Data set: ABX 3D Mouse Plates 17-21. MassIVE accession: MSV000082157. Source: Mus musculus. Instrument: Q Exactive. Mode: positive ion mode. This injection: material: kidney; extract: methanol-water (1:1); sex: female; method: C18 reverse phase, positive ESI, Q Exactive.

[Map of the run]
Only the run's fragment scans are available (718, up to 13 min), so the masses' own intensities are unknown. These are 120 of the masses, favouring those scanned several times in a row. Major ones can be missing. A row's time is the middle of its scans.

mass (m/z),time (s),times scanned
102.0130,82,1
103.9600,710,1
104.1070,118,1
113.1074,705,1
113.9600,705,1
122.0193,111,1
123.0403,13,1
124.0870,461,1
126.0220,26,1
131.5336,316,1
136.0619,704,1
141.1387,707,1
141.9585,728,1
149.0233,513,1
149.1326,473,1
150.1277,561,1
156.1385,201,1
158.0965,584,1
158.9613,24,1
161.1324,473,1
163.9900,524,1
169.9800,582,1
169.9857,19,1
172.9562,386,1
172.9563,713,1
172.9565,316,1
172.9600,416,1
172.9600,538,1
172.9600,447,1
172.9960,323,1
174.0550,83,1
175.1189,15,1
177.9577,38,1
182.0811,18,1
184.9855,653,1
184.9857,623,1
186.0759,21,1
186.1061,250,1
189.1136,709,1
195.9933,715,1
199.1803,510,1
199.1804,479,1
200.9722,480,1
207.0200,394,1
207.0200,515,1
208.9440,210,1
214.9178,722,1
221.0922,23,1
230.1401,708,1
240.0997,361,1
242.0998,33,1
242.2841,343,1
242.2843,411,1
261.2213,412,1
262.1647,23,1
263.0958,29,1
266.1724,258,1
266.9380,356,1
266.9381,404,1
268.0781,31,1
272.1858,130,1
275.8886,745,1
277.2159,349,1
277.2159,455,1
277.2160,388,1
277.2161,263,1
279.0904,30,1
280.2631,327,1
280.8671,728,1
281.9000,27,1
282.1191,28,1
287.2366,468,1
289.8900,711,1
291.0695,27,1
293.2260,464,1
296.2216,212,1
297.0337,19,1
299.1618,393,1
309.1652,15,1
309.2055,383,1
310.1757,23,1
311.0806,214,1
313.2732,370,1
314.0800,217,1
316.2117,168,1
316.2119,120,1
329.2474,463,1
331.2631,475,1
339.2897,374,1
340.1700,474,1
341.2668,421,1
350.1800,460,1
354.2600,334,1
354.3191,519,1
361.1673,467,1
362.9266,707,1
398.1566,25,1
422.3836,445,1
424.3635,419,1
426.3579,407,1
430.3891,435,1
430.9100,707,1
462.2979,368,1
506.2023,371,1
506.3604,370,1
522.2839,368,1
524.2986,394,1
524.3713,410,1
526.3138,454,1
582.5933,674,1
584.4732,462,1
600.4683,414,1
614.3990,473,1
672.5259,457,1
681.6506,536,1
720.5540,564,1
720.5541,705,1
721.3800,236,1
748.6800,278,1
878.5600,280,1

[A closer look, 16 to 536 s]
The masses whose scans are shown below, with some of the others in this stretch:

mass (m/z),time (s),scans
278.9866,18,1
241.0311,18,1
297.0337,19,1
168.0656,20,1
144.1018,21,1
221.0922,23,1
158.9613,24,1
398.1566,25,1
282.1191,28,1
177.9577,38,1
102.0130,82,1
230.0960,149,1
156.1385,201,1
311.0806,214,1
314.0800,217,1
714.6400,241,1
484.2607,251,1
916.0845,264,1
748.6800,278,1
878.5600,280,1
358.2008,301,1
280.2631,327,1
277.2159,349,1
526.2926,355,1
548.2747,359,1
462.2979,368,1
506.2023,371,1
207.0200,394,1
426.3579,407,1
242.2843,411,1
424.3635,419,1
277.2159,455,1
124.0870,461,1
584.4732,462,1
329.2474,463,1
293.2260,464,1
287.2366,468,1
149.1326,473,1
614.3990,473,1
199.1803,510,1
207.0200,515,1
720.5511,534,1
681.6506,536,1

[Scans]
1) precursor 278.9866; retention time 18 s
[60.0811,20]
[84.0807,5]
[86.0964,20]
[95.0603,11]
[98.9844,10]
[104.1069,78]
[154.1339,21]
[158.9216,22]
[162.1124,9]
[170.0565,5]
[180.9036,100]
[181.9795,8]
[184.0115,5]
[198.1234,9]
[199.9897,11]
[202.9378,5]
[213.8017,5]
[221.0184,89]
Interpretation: Composition C6H12KN2O4S2+; not identified further. Another ion of the same compound would help confirm this.

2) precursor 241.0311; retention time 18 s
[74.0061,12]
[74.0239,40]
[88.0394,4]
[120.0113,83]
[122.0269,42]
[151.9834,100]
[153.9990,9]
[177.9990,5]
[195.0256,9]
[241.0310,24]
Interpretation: Cystine, C6H12N2O4S2, [M+H]+, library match (level 2). SMILES NC(CSSCC(N)C(=O)O)C(=O)O Regioisomers cannot be ruled out by MS2.
Assigned peaks:
  241.0310 C6H13N2O4S2+ precursor
  195.0256 C5H11N2O2S2+ loss of CH2O2
  177.9990 C5H8NO2S2+ loss of CH5NO2
  153.9990 C3H8NO2S2+ loss of C3H5NO2
  151.9834 C3H6NO2S2+ loss of C3H7NO2
  122.0269 C3H8NO2S+
  120.0113 C3H6NO2S+
  88.0394 C3H6NO2+
  74.0239 C2H4NO2+
  74.0061 C2H4NS+

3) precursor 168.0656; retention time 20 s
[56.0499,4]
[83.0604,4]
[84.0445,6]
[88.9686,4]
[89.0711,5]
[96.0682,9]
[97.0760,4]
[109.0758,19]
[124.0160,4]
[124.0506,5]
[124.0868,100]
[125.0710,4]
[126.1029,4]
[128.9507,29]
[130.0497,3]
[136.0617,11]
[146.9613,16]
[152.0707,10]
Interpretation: Tentative composition C8H10NO3+. Some main peaks are unassigned, so the spectrum may be mixed.

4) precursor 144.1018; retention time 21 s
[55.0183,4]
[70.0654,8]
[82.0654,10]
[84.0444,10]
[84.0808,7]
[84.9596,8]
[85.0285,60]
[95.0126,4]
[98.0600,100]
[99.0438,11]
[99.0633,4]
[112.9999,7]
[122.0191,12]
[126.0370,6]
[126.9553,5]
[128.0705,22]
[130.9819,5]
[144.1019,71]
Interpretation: Composition C7H14NO2+; not identified further. Confidence 0.98.
Assigned peaks:
  144.1019 C7H14NO2+ precursor
  128.0705 C6H10NO2+ loss of CH4
  99.0438 C5H7O2+ loss of C2H7N
  98.0600 C5H8NO+ loss of C2H6O
  85.0285 C4H5O2+ loss of C3H9N
  84.0808 C5H10N+ loss of C2H4O2
  84.0444 C4H6NO+ loss of C3H8O
  82.0654 C5H8N+ loss of C2H6O2
  70.0654 C4H8N+ loss of C3H6O2
  55.0183 C3H3O+ loss of C4H11NO

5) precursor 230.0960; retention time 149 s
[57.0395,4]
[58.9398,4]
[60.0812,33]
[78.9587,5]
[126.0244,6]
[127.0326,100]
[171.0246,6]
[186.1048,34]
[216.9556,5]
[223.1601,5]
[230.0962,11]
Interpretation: Composition C9H16N3O2S+; not identified further. This scan alone may not settle the call. Confidence 0.90.
Assigned peaks:
  230.0962 C9H16N3O2S+ precursor
  127.0326 C5H7N2S+
  60.0812 C3H10N+

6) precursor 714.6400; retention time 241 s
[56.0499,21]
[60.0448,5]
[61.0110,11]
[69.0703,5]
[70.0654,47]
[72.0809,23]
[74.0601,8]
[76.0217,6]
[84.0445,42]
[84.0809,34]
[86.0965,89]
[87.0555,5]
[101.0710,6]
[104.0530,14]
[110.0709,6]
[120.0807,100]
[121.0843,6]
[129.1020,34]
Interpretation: By mass alone: 129.1020 C6H13N2O+, 120.0807 C8H10N+, 110.0709 C5H8N3+, 101.0710 C4H9N2O+, 86.0965 C5H12N+, 84.0809 C5H10N+, 84.0445 C4H6NO+, 74.0601 C3H8NO+, 72.0809 C4H10N+, 70.0654 C4H8N+, 69.0703 C5H9+, 56.0499 C3H6N+. No formula scored well. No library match.

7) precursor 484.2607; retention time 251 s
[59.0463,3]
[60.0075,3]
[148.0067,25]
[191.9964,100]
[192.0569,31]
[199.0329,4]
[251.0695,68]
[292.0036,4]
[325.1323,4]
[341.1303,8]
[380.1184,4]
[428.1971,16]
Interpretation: Losses from the precursor: C4H8 to 428.1971. Candidate ion formulas, none certain: C28H39NO4P+, score 0.63. The first would be C28H38NO4P as [M+H]+. Under C28H39NO4P+: fragment formulas: 428.1971 C24H31NO4P+, 341.1303 C20H22O3P+. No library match.

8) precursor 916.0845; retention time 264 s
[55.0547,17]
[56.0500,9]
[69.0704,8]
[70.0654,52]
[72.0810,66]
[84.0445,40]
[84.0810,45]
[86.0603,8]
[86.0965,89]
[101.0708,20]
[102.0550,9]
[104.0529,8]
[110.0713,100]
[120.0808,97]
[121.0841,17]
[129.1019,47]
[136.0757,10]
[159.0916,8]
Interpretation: By mass alone: 159.0916 C10H11N2+, 136.0757 C8H10NO+, 129.1019 C6H13N2O+, 120.0808 C8H10N+, 110.0713 C5H8N3+, 102.0550 C4H8NO2+, 101.0708 C4H9N2O+, 86.0965 C5H12N+, 86.0603 C4H8NO+, 84.0810 C5H10N+, 84.0445 C4H6NO+, 72.0810 C4H10N+, 70.0654 C4H8N+, 69.0704 C5H9+, 56.0500 C3H6N+, 55.0547 C4H7+. No formula scored well. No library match.

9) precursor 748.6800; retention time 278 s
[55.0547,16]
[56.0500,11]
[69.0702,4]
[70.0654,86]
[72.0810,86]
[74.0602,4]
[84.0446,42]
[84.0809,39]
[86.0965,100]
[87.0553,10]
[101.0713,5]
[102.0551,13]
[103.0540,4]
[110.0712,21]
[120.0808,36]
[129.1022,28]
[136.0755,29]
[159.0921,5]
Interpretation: By mass alone: 136.0755 C8H10NO+, 129.1022 C6H13N2O+, 120.0808 C8H10N+, 110.0712 C5H8N3+, 102.0551 C4H8NO2+, 101.0713 C4H9N2O+, 87.0553 C3H7N2O+, 86.0965 C5H12N+, 84.0809 C5H10N+, 84.0446 C4H6NO+, 72.0810 C4H10N+, 70.0654 C4H8N+, 56.0500 C3H6N+, 55.0547 C4H7+. No formula scored well. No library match.

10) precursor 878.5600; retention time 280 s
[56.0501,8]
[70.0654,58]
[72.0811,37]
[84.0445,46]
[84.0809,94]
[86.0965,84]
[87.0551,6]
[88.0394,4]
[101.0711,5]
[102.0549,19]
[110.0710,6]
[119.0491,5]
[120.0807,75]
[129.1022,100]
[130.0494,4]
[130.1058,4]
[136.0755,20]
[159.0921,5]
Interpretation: By mass alone: 159.0921 C10H11N2+, 136.0755 C8H10NO+, 129.1022 C6H13N2O+, 120.0807 C8H10N+, 110.0710 C5H8N3+, 102.0549 C4H8NO2+, 87.0551 C3H7N2O+, 86.0965 C5H12N+, 84.0809 C5H10N+, 84.0445 C4H6NO+, 72.0811 C4H10N+, 70.0654 C4H8N+, 56.0501 C3H6N+. No formula scored well. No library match.

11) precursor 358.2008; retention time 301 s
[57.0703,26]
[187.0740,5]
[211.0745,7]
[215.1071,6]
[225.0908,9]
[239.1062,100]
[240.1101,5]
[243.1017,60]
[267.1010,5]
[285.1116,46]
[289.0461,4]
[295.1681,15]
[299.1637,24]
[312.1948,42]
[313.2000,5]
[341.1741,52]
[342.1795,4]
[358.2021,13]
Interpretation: Composition C21H28NO4+; not identified further. Confidence 1.00. Likely class: Carboxylic acids and derivatives.
Assigned peaks:
  358.2021 C21H28NO4+ precursor
  341.1741 C21H25O4+ loss of NH3
  312.1948 C20H26NO2+ loss of CH2O2
  299.1637 C19H23O3+ loss of C2H5NO
  295.1681 C20H23O2+ loss of CH5NO2
  285.1116 C17H17O4+ loss of C4H11N
  243.1017 C15H15O3+
  239.1062 C16H15O2+
  225.0908 C15H13O2+
  215.1071 C14H15O2+
  211.0745 C14H11O2+
  57.0703 C4H9+

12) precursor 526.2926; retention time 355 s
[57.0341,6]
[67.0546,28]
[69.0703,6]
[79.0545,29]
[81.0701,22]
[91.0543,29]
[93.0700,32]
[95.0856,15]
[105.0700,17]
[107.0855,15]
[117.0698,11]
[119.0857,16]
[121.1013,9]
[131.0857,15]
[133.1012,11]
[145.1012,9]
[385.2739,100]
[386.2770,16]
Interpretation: lysophosphatidylethanolamine; LPE 22:6; C27H44NO7P; [M+H]+.
Assigned peaks:
  385.2739 C25H37O3+
  145.1012 C11H13+
  133.1012 C10H13+
  131.0857 C10H11+
  121.1013 C9H13+
  119.0857 C9H11+
  117.0698 C9H9+
  107.0855 C8H11+
  105.0700 C8H9+
  95.0856 C7H11+
  93.0700 C7H9+
  91.0543 C7H7+
  81.0701 C6H9+
  79.0545 C6H7+
  69.0703 C5H9+
  67.0546 C5H7+
  57.0341 C3H5O+

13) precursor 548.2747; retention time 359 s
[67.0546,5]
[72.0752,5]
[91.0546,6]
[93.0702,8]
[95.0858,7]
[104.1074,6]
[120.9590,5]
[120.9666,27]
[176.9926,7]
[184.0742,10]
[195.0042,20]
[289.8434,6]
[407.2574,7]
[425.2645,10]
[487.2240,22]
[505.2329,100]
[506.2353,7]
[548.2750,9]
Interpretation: Elutes with scan 12, and the two masses fit one molecule, C27H44NO7P, as [M+H]+ there and [M+Na]+ here. So this ion is probably C27H44NNaO7P+.
Assigned peaks:
  548.2750 C27H44NNaO7P+ precursor
  505.2329 C25H39NaO7P+ loss of C2H5N
  487.2240 C25H37NaO6P+ loss of C2H7NO
  425.2645 C25H38NaO4+
  407.2574 C20H40O6P+
  176.9926 C3H7NaO5P+
  104.1074 C5H14NO+
  95.0858 C7H11+
  93.0702 C7H9+
  91.0546 C7H7+
  67.0546 C5H7+

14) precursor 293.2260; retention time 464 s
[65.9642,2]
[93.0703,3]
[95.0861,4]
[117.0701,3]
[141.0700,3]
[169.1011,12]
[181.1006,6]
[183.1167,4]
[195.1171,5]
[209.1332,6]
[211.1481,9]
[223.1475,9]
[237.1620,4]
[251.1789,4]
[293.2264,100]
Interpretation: Tentative composition C22H29+. Confidence 0.54.
Assigned peaks:
  293.2264 C22H29+ precursor
  251.1789 C19H23+ loss of C3H6
  223.1475 C17H19+ loss of C5H10
  211.1481 C16H19+ loss of C6H10
  209.1332 C16H17+ loss of C6H12
  195.1171 C15H15+ loss of C7H14
  183.1167 C14H15+
  181.1006 C14H13+
  169.1011 C13H13+
  141.0700 C11H9+
  117.0701 C9H9+
  95.0861 C7H11+
  93.0703 C7H9+

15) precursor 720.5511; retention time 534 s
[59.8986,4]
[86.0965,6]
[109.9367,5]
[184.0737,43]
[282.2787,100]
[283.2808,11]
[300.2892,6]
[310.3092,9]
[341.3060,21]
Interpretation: Likely formula C39H78NO8P ([M+H]+, ion C39H79NO8P+). Confidence 0.79. Likely class: Glycerophospholipids.
Assigned peaks:
  341.3060 C21H41O3+
  310.3092 C20H40NO+
  300.2892 C18H38NO2+
  282.2787 C18H36NO+
  184.0737 C5H15NO4P+
  86.0965 C5H12N+
Structure candidates for C39H78NO8P [M+H]+, most likely first:
  14% CCCCCCCCCCCCCCCCCC(=O)OCC(O)COP(=O)(O)OCCNC(=O)CCCCCCCCCCCCCCC
  86% other

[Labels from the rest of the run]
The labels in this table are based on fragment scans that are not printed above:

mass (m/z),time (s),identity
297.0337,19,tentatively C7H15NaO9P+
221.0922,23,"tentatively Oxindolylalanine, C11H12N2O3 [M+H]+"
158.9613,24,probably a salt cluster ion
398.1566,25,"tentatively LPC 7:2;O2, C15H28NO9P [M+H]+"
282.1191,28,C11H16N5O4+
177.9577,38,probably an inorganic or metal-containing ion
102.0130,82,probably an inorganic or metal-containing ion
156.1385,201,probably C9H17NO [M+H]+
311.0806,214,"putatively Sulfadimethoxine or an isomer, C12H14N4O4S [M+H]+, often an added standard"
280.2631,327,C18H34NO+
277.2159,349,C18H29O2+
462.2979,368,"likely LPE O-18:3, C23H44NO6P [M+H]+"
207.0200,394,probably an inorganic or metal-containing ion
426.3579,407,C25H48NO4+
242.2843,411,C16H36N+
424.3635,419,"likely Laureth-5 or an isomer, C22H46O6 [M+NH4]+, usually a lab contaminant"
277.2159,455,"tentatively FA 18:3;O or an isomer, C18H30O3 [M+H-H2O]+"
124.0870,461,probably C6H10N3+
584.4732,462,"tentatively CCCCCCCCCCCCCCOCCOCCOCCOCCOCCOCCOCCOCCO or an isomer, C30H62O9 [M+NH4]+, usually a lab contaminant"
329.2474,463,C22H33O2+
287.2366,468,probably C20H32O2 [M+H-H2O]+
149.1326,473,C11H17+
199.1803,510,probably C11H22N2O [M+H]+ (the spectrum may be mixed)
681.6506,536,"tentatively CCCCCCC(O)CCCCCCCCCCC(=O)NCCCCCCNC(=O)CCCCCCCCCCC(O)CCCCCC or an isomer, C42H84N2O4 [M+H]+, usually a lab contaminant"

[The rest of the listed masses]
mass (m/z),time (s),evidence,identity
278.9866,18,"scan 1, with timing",probably [M+K]+ of the molecule that gives 241.0311 (putatively Cystine)
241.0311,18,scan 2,"putatively Cystine, C6H12N2O4S2 [M+H]+"
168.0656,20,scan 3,tentatively C8H10NO3+ (the spectrum may be mixed)
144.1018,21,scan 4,C7H14NO2+
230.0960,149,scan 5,probably C9H16N3O2S+
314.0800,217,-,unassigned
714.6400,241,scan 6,unassigned
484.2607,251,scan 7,unassigned
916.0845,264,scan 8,unassigned
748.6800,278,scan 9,unassigned
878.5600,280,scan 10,unassigned
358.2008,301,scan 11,C21H28NO4+
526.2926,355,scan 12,"LPE 22:6, C27H44NO7P [M+H]+"
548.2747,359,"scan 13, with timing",probably [M+Na]+ of the molecule that gives 526.2926 (LPE 22:6)
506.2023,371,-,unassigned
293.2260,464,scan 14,tentatively C22H29+
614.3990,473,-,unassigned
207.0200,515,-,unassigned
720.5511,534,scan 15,probably C39H78NO8P [M+H]+

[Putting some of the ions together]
- At 18 s, 2 masses probably come from one molecule, putatively Cystine (C6H12N2O4S2): 241.0311 [M+H]+ and 278.9866 [M+K]+.
- At 355 s, 2 masses probably come from one molecule, LPE 22:6 (C27H44NO7P): 526.2926 [M+H]+ and 548.2747 [M+Na]+.